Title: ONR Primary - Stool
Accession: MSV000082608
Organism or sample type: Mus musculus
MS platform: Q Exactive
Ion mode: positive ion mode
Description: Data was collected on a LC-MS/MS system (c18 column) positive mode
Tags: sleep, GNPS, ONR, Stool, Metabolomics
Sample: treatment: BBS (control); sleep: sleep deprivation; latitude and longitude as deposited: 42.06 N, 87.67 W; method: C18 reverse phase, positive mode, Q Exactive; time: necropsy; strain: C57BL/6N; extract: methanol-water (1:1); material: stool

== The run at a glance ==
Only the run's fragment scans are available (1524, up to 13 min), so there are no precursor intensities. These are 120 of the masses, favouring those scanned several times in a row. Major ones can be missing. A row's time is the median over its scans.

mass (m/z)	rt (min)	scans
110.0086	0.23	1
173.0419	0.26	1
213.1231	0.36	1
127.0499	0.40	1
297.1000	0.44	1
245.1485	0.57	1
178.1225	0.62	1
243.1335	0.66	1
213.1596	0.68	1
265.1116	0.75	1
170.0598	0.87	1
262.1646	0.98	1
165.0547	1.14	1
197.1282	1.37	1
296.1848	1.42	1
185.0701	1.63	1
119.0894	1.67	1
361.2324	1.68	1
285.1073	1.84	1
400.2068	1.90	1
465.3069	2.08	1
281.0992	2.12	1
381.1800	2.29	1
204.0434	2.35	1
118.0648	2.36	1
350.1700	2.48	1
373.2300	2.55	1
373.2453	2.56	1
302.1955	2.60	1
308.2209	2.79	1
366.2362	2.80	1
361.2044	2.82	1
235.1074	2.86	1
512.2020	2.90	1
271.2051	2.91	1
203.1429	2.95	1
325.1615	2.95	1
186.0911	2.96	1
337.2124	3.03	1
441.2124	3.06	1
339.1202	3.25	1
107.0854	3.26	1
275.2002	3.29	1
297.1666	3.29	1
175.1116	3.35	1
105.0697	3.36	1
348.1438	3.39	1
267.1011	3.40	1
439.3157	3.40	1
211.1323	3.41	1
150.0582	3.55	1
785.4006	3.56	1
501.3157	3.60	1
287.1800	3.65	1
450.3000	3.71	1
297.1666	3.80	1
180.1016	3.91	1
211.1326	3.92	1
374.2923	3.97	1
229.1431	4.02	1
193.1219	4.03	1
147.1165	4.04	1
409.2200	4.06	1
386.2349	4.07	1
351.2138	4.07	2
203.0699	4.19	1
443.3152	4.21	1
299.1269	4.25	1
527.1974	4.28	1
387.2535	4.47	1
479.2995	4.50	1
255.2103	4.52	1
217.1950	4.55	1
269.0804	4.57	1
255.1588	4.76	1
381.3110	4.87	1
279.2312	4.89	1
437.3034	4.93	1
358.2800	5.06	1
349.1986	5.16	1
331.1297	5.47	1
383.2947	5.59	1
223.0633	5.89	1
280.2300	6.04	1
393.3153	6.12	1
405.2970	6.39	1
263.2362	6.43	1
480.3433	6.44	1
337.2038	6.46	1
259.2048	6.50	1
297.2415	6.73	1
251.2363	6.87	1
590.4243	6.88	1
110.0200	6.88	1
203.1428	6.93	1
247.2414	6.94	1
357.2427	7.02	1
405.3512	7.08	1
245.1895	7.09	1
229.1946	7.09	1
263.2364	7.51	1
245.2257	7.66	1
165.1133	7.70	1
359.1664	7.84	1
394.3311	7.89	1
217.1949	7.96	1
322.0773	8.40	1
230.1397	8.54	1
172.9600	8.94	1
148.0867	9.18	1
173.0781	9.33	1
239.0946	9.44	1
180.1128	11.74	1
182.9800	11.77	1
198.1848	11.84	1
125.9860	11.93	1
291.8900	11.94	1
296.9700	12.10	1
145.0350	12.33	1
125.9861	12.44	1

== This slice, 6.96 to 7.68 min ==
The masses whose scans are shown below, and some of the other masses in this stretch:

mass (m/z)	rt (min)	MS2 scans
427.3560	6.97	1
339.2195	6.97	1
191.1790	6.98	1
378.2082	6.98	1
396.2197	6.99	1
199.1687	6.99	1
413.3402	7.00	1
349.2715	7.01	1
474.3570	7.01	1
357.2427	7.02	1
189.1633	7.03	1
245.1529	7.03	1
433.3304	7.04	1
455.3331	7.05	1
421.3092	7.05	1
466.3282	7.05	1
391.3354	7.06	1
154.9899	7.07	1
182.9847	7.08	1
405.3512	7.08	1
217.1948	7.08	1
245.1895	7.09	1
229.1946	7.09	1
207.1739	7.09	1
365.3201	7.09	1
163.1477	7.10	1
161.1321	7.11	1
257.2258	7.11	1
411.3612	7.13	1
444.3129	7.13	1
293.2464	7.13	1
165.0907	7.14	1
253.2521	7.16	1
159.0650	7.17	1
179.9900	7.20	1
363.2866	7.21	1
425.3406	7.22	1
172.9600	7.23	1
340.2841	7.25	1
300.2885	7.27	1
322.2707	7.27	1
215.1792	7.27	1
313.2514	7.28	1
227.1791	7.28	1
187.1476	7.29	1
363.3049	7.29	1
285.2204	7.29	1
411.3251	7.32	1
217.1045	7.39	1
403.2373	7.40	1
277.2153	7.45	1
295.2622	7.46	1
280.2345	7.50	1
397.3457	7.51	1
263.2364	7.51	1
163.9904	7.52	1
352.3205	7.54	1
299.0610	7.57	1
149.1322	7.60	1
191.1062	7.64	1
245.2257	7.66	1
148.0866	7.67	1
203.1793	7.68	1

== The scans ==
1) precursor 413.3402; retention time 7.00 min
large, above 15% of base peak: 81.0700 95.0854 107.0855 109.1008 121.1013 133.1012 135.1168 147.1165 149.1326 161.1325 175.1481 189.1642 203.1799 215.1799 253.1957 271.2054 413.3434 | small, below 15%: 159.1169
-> Composition C28H45O2+; not identified further. Class: Steroids and steroid derivatives.
Assigned peaks:
413.3434 C28H45O2+ precursor
271.2054 C19H27O+
253.1957 C19H25+
215.1799 C16H23+
203.1799 C15H23+
189.1642 C14H21+
175.1481 C13H19+
161.1325 C12H17+
159.1169 C12H15+
149.1326 C11H17+
147.1165 C11H15+
135.1168 C10H15+
133.1012 C10H13+
121.1013 C9H13+
109.1008 C8H13+
107.0855 C8H11+
95.0854 C7H11+
81.0700 C6H9+

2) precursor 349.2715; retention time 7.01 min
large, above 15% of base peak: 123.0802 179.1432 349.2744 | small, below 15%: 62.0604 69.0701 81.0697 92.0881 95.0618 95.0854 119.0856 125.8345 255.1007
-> Composition C22H37O3+; not identified further. A better scan would help confirm this.
Possible structures for C22H36O3 [M+H]+ (probability):
12,15-Epoxy-13,14-dimethyleicosa-10,12,14-trienoic acid, CCCCCc1oc(C=CCCCCCCCCC(=O)O)c(C)c1C (34%)
other (66%)
Assigned peaks:
349.2744 C22H37O3+ precursor
179.1432 C12H19O+
123.0802 C8H11O+
119.0856 C9H11+
95.0854 C7H11+
81.0697 C6H9+
69.0701 C5H9+

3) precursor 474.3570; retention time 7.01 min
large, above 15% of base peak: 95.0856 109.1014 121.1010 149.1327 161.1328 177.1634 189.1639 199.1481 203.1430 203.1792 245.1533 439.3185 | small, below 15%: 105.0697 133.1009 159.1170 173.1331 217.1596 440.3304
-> Composition C29H48NO4+; not identified further.
Assigned peaks:
439.3185 C29H43O3+ loss of H2O + NH3
245.1533 C16H21O2+
203.1792 C15H23+
203.1430 C14H19O+
199.1481 C15H19+
189.1639 C14H21+
177.1634 C13H21+
173.1331 C13H17+
161.1328 C12H17+
159.1170 C12H15+
149.1327 C11H17+
133.1009 C10H13+
121.1010 C9H13+
109.1014 C8H13+
105.0697 C8H9+
95.0856 C7H11+

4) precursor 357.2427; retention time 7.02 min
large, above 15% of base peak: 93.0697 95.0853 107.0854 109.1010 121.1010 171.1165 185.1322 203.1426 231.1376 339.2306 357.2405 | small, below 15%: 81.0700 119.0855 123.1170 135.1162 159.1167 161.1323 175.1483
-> Composition C23H33O3+; not identified further.
Assigned peaks:
357.2405 C23H33O3+ precursor
339.2306 C23H31O2+ loss of H2O
231.1376 C15H19O2+
203.1426 C14H19O+
185.1322 C14H17+
175.1483 C13H19+
171.1165 C13H15+
161.1323 C12H17+
159.1167 C12H15+
135.1162 C10H15+
123.1170 C9H15+
121.1010 C9H13+
119.0855 C9H11+
109.1010 C8H13+
107.0854 C8H11+
95.0853 C7H11+
93.0697 C7H9+
81.0700 C6H9+

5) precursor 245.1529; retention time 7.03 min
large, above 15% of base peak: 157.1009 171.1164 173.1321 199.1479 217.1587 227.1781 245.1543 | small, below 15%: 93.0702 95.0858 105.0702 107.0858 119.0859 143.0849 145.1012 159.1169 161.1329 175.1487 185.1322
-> Composition C16H21O2+; not identified further.
Assigned peaks:
245.1543 C16H21O2+ precursor
217.1587 C15H21O+ loss of CO
199.1479 C15H19+ loss of CH2O2
185.1322 C14H17+ loss of C2H4O2
175.1487 C13H19+ loss of C3H2O2
173.1321 C13H17+ loss of C3H4O2
171.1164 C13H15+ loss of C3H6O2
161.1329 C12H17+ loss of C4H4O2
159.1169 C12H15+ loss of C4H6O2
157.1009 C12H13+ loss of C4H8O2
145.1012 C11H13+
143.0849 C11H11+
119.0859 C9H11+
107.0858 C8H11+
105.0702 C8H9+
95.0858 C7H11+
93.0702 C7H9+

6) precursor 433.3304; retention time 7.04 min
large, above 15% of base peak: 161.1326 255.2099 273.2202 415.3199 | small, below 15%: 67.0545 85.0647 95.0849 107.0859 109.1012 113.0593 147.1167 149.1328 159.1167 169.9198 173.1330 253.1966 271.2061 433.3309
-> Composition C27H45O4+; not identified further.
Assigned peaks:
433.3309 C27H45O4+ precursor
415.3199 C27H43O3+ loss of H2O
273.2202 C19H29O+
271.2061 C19H27O+
255.2099 C19H27+
173.1330 C13H17+
161.1326 C12H17+
159.1167 C12H15+
149.1328 C11H17+
147.1167 C11H15+
113.0593 C6H9O2+
109.1012 C8H13+
107.0859 C8H11+
95.0849 C7H11+
85.0647 C5H9O+
67.0545 C5H7+

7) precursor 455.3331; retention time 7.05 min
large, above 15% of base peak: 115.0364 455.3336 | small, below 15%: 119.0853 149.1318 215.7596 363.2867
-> C24H48NaO6+; most likely C24H48O6 as [M+Na]+. No structure assigned.
Assigned peaks:
455.3336 C24H48NaO6+ precursor
115.0364 C3H8NaO3+

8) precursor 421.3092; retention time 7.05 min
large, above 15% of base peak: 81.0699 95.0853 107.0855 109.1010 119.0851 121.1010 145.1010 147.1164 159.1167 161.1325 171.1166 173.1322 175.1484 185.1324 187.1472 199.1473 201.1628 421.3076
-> Composition C29H41O2+; not identified further.
Assigned peaks:
421.3076 C29H41O2+ precursor
201.1628 C15H21+
199.1473 C15H19+
187.1472 C14H19+
185.1324 C14H17+
175.1484 C13H19+
173.1322 C13H17+
171.1166 C13H15+
161.1325 C12H17+
159.1167 C12H15+
147.1164 C11H15+
145.1010 C11H13+
121.1010 C9H13+
119.0851 C9H11+
109.1010 C8H13+
107.0855 C8H11+
95.0853 C7H11+
81.0699 C6H9+

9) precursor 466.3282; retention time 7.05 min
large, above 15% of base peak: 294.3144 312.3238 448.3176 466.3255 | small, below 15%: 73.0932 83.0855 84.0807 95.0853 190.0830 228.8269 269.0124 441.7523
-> C23H49NO6P+; most likely C23H48NO6P as [M+H]+. No structure assigned. Class: Glycerophospholipids.
Assigned peaks:
466.3255 C23H49NO6P+ precursor
448.3176 C23H47NO5P+ loss of H2O
294.3144 C20H40N+
95.0853 C7H11+
84.0807 C5H10N+
83.0855 C6H11+

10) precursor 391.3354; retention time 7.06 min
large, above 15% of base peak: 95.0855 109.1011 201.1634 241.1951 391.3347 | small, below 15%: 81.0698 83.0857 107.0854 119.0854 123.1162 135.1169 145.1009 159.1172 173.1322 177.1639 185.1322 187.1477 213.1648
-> Composition C29H43+; not identified further. Another ion of the same compound would help confirm this.
Assigned peaks:
391.3347 C29H43+ precursor
241.1951 C18H25+
201.1634 C15H21+
187.1477 C14H19+
185.1322 C14H17+
177.1639 C13H21+
173.1322 C13H17+
159.1172 C12H15+
145.1009 C11H13+
135.1169 C10H15+
123.1162 C9H15+
119.0854 C9H11+
109.1011 C8H13+
107.0854 C8H11+
95.0855 C7H11+
83.0857 C6H11+
81.0698 C6H9+

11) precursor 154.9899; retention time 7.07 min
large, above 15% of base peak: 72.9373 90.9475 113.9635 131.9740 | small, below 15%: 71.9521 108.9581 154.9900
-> Likely inorganic or metal-containing ion.

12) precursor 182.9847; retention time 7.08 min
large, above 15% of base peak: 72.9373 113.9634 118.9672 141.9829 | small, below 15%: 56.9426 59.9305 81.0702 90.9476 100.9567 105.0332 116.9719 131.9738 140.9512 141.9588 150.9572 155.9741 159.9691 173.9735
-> Likely inorganic or metal-containing ion.

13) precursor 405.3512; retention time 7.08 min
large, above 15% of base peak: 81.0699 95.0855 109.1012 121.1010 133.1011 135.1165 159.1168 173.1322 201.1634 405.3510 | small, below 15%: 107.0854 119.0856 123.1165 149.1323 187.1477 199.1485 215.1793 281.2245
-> Composition C30H45+; not identified further.
Assigned peaks:
405.3510 C30H45+ precursor
215.1793 C16H23+
201.1634 C15H21+
199.1485 C15H19+
187.1477 C14H19+
173.1322 C13H17+
159.1168 C12H15+
149.1323 C11H17+
135.1165 C10H15+
133.1011 C10H13+
123.1165 C9H15+
121.1010 C9H13+
119.0856 C9H11+
109.1012 C8H13+
107.0854 C8H11+
95.0855 C7H11+
81.0699 C6H9+

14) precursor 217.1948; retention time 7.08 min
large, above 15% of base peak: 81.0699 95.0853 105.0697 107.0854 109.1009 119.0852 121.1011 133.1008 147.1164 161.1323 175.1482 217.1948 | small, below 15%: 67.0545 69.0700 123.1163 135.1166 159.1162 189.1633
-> Composition C16H25+; not identified further.
Assigned peaks:
217.1948 C16H25+ precursor
189.1633 C14H21+ loss of C2H4
175.1482 C13H19+ loss of C3H6
161.1323 C12H17+ loss of C4H8
159.1162 C12H15+ loss of C4H10
147.1164 C11H15+ loss of C5H10
135.1166 C10H15+ loss of C6H10
133.1008 C10H13+ loss of C6H12
123.1163 C9H15+ loss of C7H10
121.1011 C9H13+ loss of C7H12
119.0852 C9H11+ loss of C7H14
109.1009 C8H13+
107.0854 C8H11+
105.0697 C8H9+
95.0853 C7H11+
81.0699 C6H9+
69.0700 C5H9+
67.0545 C5H7+

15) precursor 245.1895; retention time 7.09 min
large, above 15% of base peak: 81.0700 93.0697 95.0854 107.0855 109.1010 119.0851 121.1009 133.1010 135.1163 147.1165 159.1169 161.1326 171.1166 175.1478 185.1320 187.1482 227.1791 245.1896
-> Level 3: related to the [M+H-H2O]+ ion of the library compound, CC(C=O)=CCCC(C)C1CCC(C)C12CC=C(C)C(O)C2, with -C3H6 (-42.0470 Da). Ion formula C17H25O+. The scaffold is a hypothesis.
Assigned peaks:
245.1896 C17H25O+ precursor
227.1791 C17H23+ loss of H2O
187.1482 C14H19+ loss of C3H6O
185.1320 C14H17+ loss of C3H8O
175.1478 C13H19+ loss of C4H6O
171.1166 C13H15+ loss of C4H10O
161.1326 C12H17+ loss of C5H8O
159.1169 C12H15+ loss of C5H10O
147.1165 C11H15+ loss of C6H10O
135.1163 C10H15+
133.1010 C10H13+
121.1009 C9H13+
119.0851 C9H11+
109.1010 C8H13+
107.0855 C8H11+
95.0854 C7H11+
93.0697 C7H9+
81.0700 C6H9+

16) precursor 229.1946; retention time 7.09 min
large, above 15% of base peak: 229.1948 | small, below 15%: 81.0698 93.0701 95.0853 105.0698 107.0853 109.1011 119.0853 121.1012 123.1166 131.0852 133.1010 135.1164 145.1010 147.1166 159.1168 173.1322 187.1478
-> Composition C17H25+; not identified further.
Assigned peaks:
229.1948 C17H25+ precursor
187.1478 C14H19+ loss of C3H6
173.1322 C13H17+ loss of C4H8
159.1168 C12H15+ loss of C5H10
147.1166 C11H15+ loss of C6H10
145.1010 C11H13+ loss of C6H12
135.1164 C10H15+ loss of C7H10
133.1010 C10H13+ loss of C7H12
131.0852 C10H11+ loss of C7H14
123.1166 C9H15+
121.1012 C9H13+
119.0853 C9H11+
109.1011 C8H13+
107.0853 C8H11+
105.0698 C8H9+
95.0853 C7H11+
93.0701 C7H9+
81.0698 C6H9+

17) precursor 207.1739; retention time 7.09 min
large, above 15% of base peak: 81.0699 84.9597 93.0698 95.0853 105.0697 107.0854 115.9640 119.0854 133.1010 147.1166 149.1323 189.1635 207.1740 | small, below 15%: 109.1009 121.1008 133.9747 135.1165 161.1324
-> Composition C14H23O+; not identified further.
Possible structures for C14H22O [M+H]+ (probability):
alpha-Irone, CC(=O)C=CC1C(C)=CCC(C)C1(C)C (10%)
other (90%)
Assigned peaks:
207.1740 C14H23O+ precursor
189.1635 C14H21+ loss of H2O
161.1324 C12H17+ loss of C2H6O
149.1323 C11H17+ loss of C3H6O
147.1166 C11H15+ loss of C3H8O
135.1165 C10H15+ loss of C4H8O
133.1010 C10H13+ loss of C4H10O
121.1008 C9H13+ loss of C5H10O
119.0854 C9H11+ loss of C5H12O
109.1009 C8H13+ loss of C6H10O
107.0854 C8H11+
105.0697 C8H9+
95.0853 C7H11+
93.0698 C7H9+
81.0699 C6H9+

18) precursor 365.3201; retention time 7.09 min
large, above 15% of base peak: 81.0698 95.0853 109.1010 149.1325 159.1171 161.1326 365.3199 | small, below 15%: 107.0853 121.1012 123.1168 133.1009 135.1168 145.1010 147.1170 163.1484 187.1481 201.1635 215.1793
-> Best ion formula, uncertain: C27H41+.
Assigned peaks:
365.3199 C27H41+ precursor
215.1793 C16H23+
201.1635 C15H21+
187.1481 C14H19+
163.1484 C12H19+
161.1326 C12H17+
159.1171 C12H15+
149.1325 C11H17+
147.1170 C11H15+
145.1010 C11H13+
135.1168 C10H15+
133.1009 C10H13+
123.1168 C9H15+
121.1012 C9H13+
109.1010 C8H13+
107.0853 C8H11+
95.0853 C7H11+
81.0698 C6H9+

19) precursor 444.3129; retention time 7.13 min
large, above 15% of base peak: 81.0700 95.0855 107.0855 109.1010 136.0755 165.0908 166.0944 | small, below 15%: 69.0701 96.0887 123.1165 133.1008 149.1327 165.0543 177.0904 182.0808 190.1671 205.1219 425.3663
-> Tentative formulas, best first: C24H46NO4S+ 0.57. Top candidate: [M+H]+ of C24H45NO4S. If C24H46NO4S+: fragments: 205.1219 C13H17O2+, 182.0808 C9H12NO3+, 177.0904 C11H13O2+, 165.0908 C10H13O2+, 165.0543 C9H9O3+, 149.1327 C11H17+, 136.0755 C8H10NO+, 133.1008 C10H13+, 123.1165 C9H15+, 109.1010 C8H13+, 107.0855 C8H11+, 95.0855 C7H11+, 81.0700 C6H9+, 69.0701 C5H9+.

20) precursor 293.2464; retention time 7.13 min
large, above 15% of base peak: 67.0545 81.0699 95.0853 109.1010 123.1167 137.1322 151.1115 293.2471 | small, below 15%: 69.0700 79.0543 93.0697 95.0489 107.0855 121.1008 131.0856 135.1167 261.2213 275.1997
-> Tentatively the lipid FA 18:3 methyl ester (C19H32O2, [M+H]+).
Assigned peaks:
293.2471 C19H33O2+ precursor
261.2213 C18H29O+ loss of CH4O
151.1115 C10H15O+
137.1322 C10H17+
135.1167 C10H15+
131.0856 C10H11+
123.1167 C9H15+
121.1008 C9H13+
109.1010 C8H13+
107.0855 C8H11+
95.0853 C7H11+
95.0489 C6H7O+
93.0697 C7H9+
81.0699 C6H9+
79.0543 C6H7+
69.0700 C5H9+
67.0545 C5H7+

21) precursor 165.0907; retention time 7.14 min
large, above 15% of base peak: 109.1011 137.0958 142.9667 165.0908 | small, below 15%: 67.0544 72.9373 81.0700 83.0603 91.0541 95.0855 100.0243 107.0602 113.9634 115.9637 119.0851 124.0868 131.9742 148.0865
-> Tentatively Duroquinone, CC1=C(C)C(=O)C(C)=C(C)C1=O (C10H12O2, [M+H]+).

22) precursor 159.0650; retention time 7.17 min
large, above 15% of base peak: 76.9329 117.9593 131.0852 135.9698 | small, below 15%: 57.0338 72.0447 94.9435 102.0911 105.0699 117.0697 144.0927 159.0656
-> Likely inorganic or metal-containing ion. A better scan would help confirm this.

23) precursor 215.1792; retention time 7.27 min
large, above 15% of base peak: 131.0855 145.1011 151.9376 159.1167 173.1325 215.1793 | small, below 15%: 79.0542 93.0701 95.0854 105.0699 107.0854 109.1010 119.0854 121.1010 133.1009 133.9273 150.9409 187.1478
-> Composition C16H23+; not identified further.
Assigned peaks:
215.1793 C16H23+ precursor
187.1478 C14H19+ loss of C2H4
173.1325 C13H17+ loss of C3H6
159.1167 C12H15+ loss of C4H8
145.1011 C11H13+ loss of C5H10
133.1009 C10H13+ loss of C6H10
131.0855 C10H11+ loss of C6H12
121.1010 C9H13+ loss of C7H10
119.0854 C9H11+ loss of C7H12
109.1010 C8H13+
107.0854 C8H11+
105.0699 C8H9+
95.0854 C7H11+
93.0701 C7H9+
79.0542 C6H7+

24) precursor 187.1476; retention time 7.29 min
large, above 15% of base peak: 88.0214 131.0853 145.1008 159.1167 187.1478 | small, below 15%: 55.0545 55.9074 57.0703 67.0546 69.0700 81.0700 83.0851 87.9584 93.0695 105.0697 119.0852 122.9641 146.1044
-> Composition C14H19+; not identified further.
Assigned peaks:
187.1478 C14H19+ precursor
159.1167 C12H15+ loss of C2H4
145.1008 C11H13+ loss of C3H6
131.0853 C10H11+ loss of C4H8
105.0697 C8H9+ loss of C6H10
83.0851 C6H11+
57.0703 C4H9+

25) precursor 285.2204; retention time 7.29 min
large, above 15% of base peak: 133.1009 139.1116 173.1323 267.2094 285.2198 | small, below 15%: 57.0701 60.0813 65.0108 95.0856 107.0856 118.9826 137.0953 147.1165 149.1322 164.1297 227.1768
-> Composition C20H29O+; not identified further.
Assigned peaks:
285.2198 C20H29O+ precursor
267.2094 C20H27+ loss of H2O
173.1323 C13H17+
149.1322 C11H17+
147.1165 C11H15+
139.1116 C9H15O+
137.0953 C9H13O+
133.1009 C10H13+
107.0856 C8H11+
95.0856 C7H11+
57.0701 C4H9+

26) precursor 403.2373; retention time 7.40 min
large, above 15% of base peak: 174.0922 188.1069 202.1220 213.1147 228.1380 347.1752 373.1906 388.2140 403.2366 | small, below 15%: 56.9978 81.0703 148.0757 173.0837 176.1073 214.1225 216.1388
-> Best ion formula, uncertain: C26H31N2O2+.
Assigned peaks:
403.2366 C26H31N2O2+ precursor
388.2140 C25H28N2O2+•
373.1906 C24H25N2O2+ loss of C2H6
347.1752 C22H23N2O2+ loss of C4H8
228.1380 C15H18NO+
216.1388 C14H18NO+
214.1225 C14H16NO+
213.1147 C14H15NO+•
202.1220 C13H16NO+
188.1069 C12H14NO+
176.1073 C11H14NO+
148.0757 C9H10NO+
81.0703 C6H9+

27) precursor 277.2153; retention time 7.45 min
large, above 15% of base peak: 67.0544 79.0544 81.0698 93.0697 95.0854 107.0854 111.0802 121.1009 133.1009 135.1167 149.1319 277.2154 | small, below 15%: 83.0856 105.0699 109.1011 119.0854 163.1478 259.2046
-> Composition C18H29O2+; not identified further. May be an in-source fragment.
Assigned peaks:
277.2154 C18H29O2+ precursor
259.2046 C18H27O+ loss of H2O
163.1478 C12H19+
149.1319 C11H17+
135.1167 C10H15+
133.1009 C10H13+
121.1009 C9H13+
119.0854 C9H11+
111.0802 C7H11O+
109.1011 C8H13+
107.0854 C8H11+
105.0699 C8H9+
95.0854 C7H11+
93.0697 C7H9+
83.0856 C6H11+
81.0698 C6H9+
79.0544 C6H7+
67.0544 C5H7+

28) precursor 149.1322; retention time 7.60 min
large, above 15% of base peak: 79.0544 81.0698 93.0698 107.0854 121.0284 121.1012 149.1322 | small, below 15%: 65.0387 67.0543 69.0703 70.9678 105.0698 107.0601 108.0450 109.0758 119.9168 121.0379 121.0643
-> Composition C11H17+; not identified further.
Assigned peaks:
149.1322 C11H17+ precursor
121.1012 C9H13+ loss of C2H4
107.0854 C8H11+ loss of C3H6
105.0698 C8H9+ loss of C3H8
93.0698 C7H9+ loss of C4H8
81.0698 C6H9+ loss of C5H8
79.0544 C6H7+ loss of C5H10
69.0703 C5H9+ loss of C6H8
67.0543 C5H7+ loss of C6H10
65.0387 C5H5+ loss of C6H12

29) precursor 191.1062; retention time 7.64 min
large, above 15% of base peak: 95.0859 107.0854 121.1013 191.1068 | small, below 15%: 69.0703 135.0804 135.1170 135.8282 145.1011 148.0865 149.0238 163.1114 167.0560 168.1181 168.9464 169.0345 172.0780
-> Composition C12H15O2+; not identified further.
Possible structures for C12H14O2 [M+H]+ (probability):
6-ethyl-3-ethylidenecyclohexa-1,5-diene-1,4-dicarbaldehyde, CC=C1C=C(C=O)C(CC)=CC1C=O (10%)
2,3,6,7-tetramethylocta-2,6-dien-4-ynedial, CC(C#CC(C)=C(C)C=O)=C(C)C=O (5%)
other (85%)
Assigned peaks:
191.1068 C12H15O2+ precursor
163.1114 C11H15O+ loss of CO
145.1011 C11H13+ loss of CH2O2
135.1170 C10H15+ loss of C2O2
135.0804 C9H11O+ loss of C3H4O
121.1013 C9H13+ loss of C3H2O2
107.0854 C8H11+ loss of C4H4O2
95.0859 C7H11+ loss of C5H4O2
69.0703 C5H9+

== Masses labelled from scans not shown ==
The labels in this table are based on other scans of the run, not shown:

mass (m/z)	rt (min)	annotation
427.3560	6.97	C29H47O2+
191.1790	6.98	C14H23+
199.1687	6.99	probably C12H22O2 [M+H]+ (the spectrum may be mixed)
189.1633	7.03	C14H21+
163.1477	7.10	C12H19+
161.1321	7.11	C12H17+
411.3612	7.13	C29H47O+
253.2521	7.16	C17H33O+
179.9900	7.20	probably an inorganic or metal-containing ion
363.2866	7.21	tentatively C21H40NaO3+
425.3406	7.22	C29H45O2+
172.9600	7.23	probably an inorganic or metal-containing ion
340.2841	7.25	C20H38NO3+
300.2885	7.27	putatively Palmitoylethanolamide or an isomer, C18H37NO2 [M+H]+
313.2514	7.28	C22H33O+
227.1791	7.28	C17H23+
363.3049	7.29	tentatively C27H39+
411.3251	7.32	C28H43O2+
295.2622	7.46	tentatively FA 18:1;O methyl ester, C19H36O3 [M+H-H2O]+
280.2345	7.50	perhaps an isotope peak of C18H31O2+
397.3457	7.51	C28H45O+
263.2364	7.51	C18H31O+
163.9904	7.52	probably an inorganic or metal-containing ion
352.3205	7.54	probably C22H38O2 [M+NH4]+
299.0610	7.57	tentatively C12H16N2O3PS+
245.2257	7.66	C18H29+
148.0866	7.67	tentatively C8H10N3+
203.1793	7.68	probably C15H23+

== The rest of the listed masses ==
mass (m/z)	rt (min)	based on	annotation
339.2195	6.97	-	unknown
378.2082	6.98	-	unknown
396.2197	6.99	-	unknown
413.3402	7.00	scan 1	C28H45O2+
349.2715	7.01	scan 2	probably C22H37O3+
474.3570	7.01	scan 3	C29H48NO4+
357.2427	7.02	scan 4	C23H33O3+
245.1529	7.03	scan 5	C16H21O2+
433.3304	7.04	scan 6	C27H45O4+
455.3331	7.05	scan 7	probably C24H48O6 [M+Na]+
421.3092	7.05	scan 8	C29H41O2+
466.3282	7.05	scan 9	probably C23H48NO6P [M+H]+
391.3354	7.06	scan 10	probably C29H43+
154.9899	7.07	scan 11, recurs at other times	probably an inorganic or metal-containing ion (perhaps background, or a peak's tail)
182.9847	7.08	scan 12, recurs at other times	probably an inorganic or metal-containing ion (perhaps background, or a peak's tail)
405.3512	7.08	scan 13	C30H45+
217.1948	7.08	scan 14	C16H25+
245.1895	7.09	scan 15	C17H25O+
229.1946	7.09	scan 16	C17H25+
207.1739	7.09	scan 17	C14H23O+
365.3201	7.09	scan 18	tentatively C27H41+
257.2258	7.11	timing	probably [M+H-2H2O]+ of the molecule that gives 293.2464 (tentatively FA 18:3 methyl ester)
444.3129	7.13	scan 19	unknown
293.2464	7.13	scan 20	tentatively FA 18:3 methyl ester, C19H32O2 [M+H]+
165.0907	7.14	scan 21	tentatively Duroquinone, C10H12O2 [M+H]+
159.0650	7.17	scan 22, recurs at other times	probably an inorganic or metal-containing ion (perhaps background, or a peak's tail)
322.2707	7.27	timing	probably [M+Na]+ of the molecule that gives 300.2885 (putatively Palmitoylethanolamide or an isomer)
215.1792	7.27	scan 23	C16H23+
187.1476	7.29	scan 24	C14H19+
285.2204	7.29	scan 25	C20H29O+
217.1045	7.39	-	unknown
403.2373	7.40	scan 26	tentatively C26H31N2O2+
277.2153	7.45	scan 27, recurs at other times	C18H29O2+ (perhaps background, or a peak's tail)
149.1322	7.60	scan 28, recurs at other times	C11H17+ (perhaps background, or a peak's tail)
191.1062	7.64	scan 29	C12H15O2+

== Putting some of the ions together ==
- At 7.13 min, 2 masses probably come from one molecule, tentatively FA 18:3 methyl ester (C19H32O2): 293.2464 [M+H]+ and 257.2258 [M+H-2H2O]+.
- At 7.27 min, 2 masses probably come from one molecule, putatively Palmitoylethanolamide or an isomer (C18H37NO2): 300.2885 [M+H]+ and 322.2707 [M+Na]+.